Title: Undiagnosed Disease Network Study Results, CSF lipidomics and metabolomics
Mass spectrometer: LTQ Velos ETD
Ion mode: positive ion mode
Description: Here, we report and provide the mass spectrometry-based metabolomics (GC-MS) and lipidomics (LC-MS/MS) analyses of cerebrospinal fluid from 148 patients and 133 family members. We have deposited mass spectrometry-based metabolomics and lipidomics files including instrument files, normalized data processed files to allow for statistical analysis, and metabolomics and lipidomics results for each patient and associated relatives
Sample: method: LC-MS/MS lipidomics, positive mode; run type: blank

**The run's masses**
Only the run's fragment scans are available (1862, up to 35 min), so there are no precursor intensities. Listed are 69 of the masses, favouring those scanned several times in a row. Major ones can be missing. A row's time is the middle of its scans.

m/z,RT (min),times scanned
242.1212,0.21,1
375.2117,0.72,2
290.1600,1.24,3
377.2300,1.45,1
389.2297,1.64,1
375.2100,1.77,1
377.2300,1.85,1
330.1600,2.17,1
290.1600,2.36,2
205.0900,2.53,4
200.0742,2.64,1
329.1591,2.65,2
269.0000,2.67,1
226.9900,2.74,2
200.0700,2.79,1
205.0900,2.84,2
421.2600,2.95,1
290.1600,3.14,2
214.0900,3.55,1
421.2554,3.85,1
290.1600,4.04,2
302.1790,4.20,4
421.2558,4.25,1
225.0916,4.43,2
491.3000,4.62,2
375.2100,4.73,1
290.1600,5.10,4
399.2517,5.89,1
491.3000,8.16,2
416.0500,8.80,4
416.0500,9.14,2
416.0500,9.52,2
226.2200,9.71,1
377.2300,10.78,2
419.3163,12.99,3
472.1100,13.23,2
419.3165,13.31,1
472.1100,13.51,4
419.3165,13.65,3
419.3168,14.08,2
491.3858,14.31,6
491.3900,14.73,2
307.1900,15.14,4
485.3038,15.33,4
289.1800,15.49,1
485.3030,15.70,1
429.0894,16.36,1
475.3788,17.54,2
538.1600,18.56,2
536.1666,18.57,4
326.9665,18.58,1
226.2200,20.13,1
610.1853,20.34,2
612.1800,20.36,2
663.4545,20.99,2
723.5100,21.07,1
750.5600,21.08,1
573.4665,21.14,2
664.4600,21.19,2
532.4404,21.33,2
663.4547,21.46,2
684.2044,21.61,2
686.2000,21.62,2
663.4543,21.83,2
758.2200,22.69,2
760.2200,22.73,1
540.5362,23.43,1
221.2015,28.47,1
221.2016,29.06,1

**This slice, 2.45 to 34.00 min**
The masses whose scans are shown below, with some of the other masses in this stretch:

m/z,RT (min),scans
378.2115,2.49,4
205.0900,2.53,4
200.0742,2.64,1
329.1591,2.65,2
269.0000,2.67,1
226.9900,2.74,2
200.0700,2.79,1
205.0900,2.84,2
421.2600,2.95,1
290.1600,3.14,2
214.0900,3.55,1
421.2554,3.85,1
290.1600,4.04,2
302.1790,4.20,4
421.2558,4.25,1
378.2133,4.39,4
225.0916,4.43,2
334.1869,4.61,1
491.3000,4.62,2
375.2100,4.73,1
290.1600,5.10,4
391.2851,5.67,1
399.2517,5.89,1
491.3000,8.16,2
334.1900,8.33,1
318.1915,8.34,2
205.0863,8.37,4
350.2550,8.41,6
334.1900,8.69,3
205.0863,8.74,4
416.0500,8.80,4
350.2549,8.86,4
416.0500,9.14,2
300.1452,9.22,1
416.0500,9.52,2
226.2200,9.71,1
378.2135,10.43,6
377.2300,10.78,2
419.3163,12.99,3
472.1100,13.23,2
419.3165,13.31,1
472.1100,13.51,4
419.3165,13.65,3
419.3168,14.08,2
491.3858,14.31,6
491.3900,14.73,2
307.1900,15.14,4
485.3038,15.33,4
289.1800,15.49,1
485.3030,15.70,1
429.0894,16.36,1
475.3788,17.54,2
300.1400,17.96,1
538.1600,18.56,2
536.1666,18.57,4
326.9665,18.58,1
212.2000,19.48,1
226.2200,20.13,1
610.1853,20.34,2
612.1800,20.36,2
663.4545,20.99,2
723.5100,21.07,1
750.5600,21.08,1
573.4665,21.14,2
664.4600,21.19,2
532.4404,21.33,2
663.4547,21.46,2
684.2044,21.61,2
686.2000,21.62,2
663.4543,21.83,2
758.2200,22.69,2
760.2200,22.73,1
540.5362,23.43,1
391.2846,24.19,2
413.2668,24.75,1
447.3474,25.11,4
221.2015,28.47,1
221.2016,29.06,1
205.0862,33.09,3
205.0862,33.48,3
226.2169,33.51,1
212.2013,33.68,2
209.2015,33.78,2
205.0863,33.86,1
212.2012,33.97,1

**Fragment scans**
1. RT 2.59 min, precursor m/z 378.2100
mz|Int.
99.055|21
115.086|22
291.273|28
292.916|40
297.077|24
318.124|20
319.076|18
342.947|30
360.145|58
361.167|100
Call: Low-mass fragments fit 115.086 C5H11N2O+.

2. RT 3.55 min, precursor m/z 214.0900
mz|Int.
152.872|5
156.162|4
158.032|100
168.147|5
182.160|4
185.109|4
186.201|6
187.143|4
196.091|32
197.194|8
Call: Ion formula probably C10H16NO2S+. Some main peaks are unassigned, so the spectrum may be mixed.

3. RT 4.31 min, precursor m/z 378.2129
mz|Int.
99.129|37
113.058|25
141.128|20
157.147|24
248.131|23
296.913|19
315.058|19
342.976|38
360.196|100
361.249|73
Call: Not annotated.

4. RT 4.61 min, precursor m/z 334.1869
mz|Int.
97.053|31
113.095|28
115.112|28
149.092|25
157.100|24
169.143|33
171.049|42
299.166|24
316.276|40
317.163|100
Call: Not annotated.

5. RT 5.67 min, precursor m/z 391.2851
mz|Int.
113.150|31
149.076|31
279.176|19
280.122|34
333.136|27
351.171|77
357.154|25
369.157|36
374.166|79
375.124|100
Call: Not annotated.

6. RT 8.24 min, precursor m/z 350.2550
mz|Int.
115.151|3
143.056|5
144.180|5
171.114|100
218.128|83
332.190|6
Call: Not annotated.

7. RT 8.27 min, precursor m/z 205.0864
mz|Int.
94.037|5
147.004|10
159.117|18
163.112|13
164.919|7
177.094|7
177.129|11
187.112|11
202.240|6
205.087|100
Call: Ion formula probably C12H13O3+. A better scan would help confirm this.

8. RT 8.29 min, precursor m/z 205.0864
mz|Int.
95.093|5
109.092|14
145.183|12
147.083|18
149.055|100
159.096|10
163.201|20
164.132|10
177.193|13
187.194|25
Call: Ion formula probably C12H13O3+. A better scan would help confirm this. Some main peaks are unassigned, so the spectrum may be mixed.

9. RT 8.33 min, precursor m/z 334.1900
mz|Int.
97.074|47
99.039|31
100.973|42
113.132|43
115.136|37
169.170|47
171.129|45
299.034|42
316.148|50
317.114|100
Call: Low-mass fragments fit 169.170 C10H21N2+, 113.132 C8H17+.

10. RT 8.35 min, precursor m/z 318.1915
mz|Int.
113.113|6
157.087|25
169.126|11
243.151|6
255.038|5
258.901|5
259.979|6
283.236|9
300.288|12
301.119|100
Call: The ion is C15H28NO6+. A better scan would help confirm this. Some main peaks are unassigned, so the spectrum may be mixed.

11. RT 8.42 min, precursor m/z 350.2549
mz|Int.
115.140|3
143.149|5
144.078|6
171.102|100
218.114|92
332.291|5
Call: Tentative formulas, best first: C17H36NO6+ 0.39.

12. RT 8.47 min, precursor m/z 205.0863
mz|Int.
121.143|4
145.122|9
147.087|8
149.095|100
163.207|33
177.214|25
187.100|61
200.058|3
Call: Ion formula probably C12H13O3+. A better scan would help confirm this. Some main peaks are unassigned, so the spectrum may be mixed.

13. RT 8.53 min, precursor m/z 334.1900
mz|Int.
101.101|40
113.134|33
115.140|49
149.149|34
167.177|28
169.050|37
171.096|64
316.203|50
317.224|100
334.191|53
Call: Low-mass fragments fit 113.134 C8H17+.

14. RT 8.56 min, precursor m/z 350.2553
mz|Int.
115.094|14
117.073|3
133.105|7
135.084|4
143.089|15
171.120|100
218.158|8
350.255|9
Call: Tentative formulas, best first: C18H40NOS2+ 0.13.

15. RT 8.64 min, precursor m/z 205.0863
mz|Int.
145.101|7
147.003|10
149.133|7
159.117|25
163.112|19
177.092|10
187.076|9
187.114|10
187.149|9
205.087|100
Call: Ion formula probably C12H13O3+. A better scan would help confirm this.

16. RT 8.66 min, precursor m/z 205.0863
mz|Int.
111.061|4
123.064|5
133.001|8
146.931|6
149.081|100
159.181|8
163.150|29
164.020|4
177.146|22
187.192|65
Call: Ion formula probably C12H13O3+. A better scan would help confirm this. Some main peaks are unassigned, so the spectrum may be mixed.

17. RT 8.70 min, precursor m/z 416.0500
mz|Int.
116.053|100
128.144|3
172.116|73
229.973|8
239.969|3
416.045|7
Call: Tentative formulas, best first: C12H18NO13S+ 0.11.

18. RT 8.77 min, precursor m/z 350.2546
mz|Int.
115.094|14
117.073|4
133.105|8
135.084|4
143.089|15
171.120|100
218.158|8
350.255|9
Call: Tentative formulas, best first: C18H40NOS2+ 0.14.

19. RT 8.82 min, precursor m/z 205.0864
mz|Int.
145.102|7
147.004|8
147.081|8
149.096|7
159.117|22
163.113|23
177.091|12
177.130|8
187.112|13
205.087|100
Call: Ion formula probably C12H13O3+. A better scan would help confirm this.

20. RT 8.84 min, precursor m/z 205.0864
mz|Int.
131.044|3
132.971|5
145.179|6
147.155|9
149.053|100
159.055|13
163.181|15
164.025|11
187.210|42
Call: Ion formula probably C12H13O3+. A better scan would help confirm this. Some main peaks are unassigned, so the spectrum may be mixed.

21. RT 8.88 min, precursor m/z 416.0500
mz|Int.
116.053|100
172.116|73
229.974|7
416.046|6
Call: Tentative formulas, best first: C12H18NO13S+ 0.11.

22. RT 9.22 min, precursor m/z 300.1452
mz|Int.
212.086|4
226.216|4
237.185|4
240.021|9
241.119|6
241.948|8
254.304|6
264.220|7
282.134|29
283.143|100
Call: Mass differences fit H2O to 282.134. Tentative formulas, best first: C14H22NO6+ 0.68. Top candidate: [M+H]+ of C14H21NO6.

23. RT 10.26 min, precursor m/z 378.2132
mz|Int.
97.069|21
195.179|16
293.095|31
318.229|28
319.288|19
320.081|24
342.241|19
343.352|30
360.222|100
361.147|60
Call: No annotation.

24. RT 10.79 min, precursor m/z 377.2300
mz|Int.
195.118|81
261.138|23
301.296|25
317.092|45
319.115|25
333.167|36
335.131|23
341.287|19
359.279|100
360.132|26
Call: No annotation.

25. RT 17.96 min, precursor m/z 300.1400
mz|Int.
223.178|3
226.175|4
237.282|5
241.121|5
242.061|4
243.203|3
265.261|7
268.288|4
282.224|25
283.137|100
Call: Tentative formulas, best first: C21H18NO+ 0.08.

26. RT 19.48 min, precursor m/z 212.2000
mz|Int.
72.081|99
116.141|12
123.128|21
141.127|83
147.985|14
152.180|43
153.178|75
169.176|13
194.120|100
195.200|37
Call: Mass differences fit C2H4O2 to 152.180. Low-mass fragments fit 72.081 C4H10N+.

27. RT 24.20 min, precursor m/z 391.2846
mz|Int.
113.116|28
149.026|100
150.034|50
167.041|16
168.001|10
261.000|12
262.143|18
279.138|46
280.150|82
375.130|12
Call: Ion formula probably C24H39O4+. Some main peaks are unassigned, so the spectrum may be mixed.

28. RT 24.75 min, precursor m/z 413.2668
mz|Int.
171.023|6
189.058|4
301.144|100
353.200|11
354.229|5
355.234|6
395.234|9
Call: Ion formula probably C24H38NaO4+. Confidence 0.66. Likely class: Benzene and substituted derivatives.
Candidates for C24H38O4 [M+Na]+, with the chance of each: Diisooctyl phthalate, CC(C)CCCCCOC(=O)c1ccccc1C(=O)OCCCCCC(C)C 5%; Dioctyl Phthalate, CCCCCCCCOC(=O)c1ccccc1C(=O)OCCCCCCCC 5%; none of these 90%
Peaks: 301.144 = C16H22NaO4+ (loss of C8H16)

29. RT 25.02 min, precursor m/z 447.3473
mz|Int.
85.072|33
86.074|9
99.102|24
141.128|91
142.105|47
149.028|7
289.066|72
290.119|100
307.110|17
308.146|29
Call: Ion formula probably C28H47O4+. Some main peaks are unassigned, so the spectrum may be mixed.

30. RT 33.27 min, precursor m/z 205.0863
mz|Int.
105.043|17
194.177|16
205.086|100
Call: Ion formula probably C12H13O3+. A better scan would help confirm this.

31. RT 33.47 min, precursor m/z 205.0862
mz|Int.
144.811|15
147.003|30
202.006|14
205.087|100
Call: Ion formula probably C12H13O3+. A better scan would help confirm this.

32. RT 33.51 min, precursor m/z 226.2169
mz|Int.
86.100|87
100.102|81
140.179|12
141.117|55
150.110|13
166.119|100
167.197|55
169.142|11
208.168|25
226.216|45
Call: Ion formula probably C14H28NO+. A better scan would help confirm this. Some main peaks are unassigned, so the spectrum may be mixed.

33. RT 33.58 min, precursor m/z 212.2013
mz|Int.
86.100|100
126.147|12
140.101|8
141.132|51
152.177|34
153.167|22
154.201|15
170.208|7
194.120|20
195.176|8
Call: Ion formula probably C13H26NO+. A better scan would help confirm this. Some main peaks are unassigned, so the spectrum may be mixed.

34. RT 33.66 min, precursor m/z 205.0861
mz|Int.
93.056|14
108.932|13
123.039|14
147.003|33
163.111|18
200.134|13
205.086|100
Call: Ion formula probably C12H13O3+. A better scan would help confirm this.

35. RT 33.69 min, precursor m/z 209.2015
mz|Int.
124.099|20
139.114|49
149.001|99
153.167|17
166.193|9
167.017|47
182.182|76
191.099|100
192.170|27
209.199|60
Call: Likely siloxane background ion. A better scan would help confirm this. Confidence 0.93.

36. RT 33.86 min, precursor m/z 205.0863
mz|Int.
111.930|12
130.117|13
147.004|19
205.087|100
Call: The ion is C12H13O3+. A better scan would help confirm this.

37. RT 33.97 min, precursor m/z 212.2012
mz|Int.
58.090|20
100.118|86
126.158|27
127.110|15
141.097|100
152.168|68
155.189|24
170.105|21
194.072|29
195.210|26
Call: Ion formula probably C13H26NO+. Some main peaks are unassigned, so the spectrum may be mixed.

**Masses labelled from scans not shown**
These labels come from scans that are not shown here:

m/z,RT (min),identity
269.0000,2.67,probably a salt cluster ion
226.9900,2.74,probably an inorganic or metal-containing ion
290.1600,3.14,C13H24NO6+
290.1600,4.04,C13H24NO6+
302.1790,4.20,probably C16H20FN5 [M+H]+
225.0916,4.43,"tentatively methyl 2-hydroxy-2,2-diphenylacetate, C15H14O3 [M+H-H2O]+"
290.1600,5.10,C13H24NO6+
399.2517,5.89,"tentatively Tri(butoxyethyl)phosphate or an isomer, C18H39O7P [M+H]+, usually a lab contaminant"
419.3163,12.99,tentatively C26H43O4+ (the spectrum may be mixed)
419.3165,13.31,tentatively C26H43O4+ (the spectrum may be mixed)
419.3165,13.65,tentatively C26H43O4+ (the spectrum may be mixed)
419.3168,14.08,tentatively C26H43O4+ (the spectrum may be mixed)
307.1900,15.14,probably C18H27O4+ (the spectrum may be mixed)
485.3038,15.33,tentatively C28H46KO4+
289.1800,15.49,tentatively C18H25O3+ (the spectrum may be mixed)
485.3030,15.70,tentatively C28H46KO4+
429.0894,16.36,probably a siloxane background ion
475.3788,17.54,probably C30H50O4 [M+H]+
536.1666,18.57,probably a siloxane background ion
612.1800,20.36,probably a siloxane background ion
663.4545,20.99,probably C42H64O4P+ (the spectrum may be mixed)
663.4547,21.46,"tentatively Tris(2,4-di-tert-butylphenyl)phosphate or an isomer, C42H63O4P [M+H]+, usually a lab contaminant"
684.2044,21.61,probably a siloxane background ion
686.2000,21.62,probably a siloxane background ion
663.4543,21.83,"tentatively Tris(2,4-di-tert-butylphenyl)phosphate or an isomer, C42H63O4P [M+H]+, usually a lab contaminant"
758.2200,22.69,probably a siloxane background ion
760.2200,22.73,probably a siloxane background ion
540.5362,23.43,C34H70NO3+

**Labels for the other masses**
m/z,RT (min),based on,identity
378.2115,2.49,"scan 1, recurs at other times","no label (perhaps background, or a peak's tail)"
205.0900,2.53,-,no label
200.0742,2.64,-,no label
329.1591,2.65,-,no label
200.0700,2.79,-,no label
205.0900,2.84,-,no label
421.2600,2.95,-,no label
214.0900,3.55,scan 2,tentatively C10H16NO2S+ (the spectrum may be mixed)
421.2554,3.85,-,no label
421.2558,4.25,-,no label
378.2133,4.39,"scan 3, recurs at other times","no label (perhaps background, or a peak's tail)"
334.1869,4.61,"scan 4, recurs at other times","no label (perhaps background, or a peak's tail)"
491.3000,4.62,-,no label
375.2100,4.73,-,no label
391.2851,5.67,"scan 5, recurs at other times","no label (perhaps background, or a peak's tail)"
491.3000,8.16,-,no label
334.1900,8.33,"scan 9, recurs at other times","no label (perhaps background, or a peak's tail)"
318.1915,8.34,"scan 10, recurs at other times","probably C15H28NO6+ (the spectrum may be mixed) (perhaps background, or a peak's tail)"
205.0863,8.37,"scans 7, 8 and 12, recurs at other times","tentatively C12H13O3+ (perhaps background, or a peak's tail)"
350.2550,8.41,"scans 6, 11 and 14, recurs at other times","no label (perhaps background, or a peak's tail)"
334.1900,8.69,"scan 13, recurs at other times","no label (perhaps background, or a peak's tail)"
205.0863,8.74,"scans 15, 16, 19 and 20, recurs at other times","tentatively C12H13O3+ (perhaps background, or a peak's tail)"
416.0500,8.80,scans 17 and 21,no label
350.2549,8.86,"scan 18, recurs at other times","no label (perhaps background, or a peak's tail)"
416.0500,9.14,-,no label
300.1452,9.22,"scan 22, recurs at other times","no label (perhaps background, or a peak's tail)"
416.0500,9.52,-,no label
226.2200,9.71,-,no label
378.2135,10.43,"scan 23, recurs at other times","no label (perhaps background, or a peak's tail)"
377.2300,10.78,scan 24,no label
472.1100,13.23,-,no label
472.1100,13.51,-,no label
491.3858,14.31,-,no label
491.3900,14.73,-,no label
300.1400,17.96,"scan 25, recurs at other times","no label (perhaps background, or a peak's tail)"
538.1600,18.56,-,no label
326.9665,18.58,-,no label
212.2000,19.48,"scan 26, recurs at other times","no label (perhaps background, or a peak's tail)"
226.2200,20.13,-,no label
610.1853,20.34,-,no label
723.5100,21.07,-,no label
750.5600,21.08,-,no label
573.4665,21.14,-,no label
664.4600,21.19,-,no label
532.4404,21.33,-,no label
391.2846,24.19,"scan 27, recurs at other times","tentatively C24H39O4+ (the spectrum may be mixed) (perhaps background, or a peak's tail)"
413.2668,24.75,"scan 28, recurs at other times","tentatively C24H38NaO4+ (perhaps background, or a peak's tail)"
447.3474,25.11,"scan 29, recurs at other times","tentatively C28H47O4+ (the spectrum may be mixed) (perhaps background, or a peak's tail)"
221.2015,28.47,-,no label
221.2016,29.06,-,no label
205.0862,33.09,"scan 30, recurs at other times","tentatively C12H13O3+ (perhaps background, or a peak's tail)"
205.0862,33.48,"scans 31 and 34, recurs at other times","tentatively C12H13O3+ (perhaps background, or a peak's tail)"
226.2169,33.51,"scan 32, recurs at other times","tentatively C14H28NO+ (the spectrum may be mixed) (perhaps background, or a peak's tail)"
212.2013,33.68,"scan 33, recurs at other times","tentatively C13H26NO+ (the spectrum may be mixed) (perhaps background, or a peak's tail)"
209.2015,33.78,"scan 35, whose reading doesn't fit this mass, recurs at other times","no label (perhaps background, or a peak's tail)"
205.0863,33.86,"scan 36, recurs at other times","probably C12H13O3+ (perhaps background, or a peak's tail)"
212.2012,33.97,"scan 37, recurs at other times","tentatively C13H26NO+ (the spectrum may be mixed) (perhaps background, or a peak's tail)"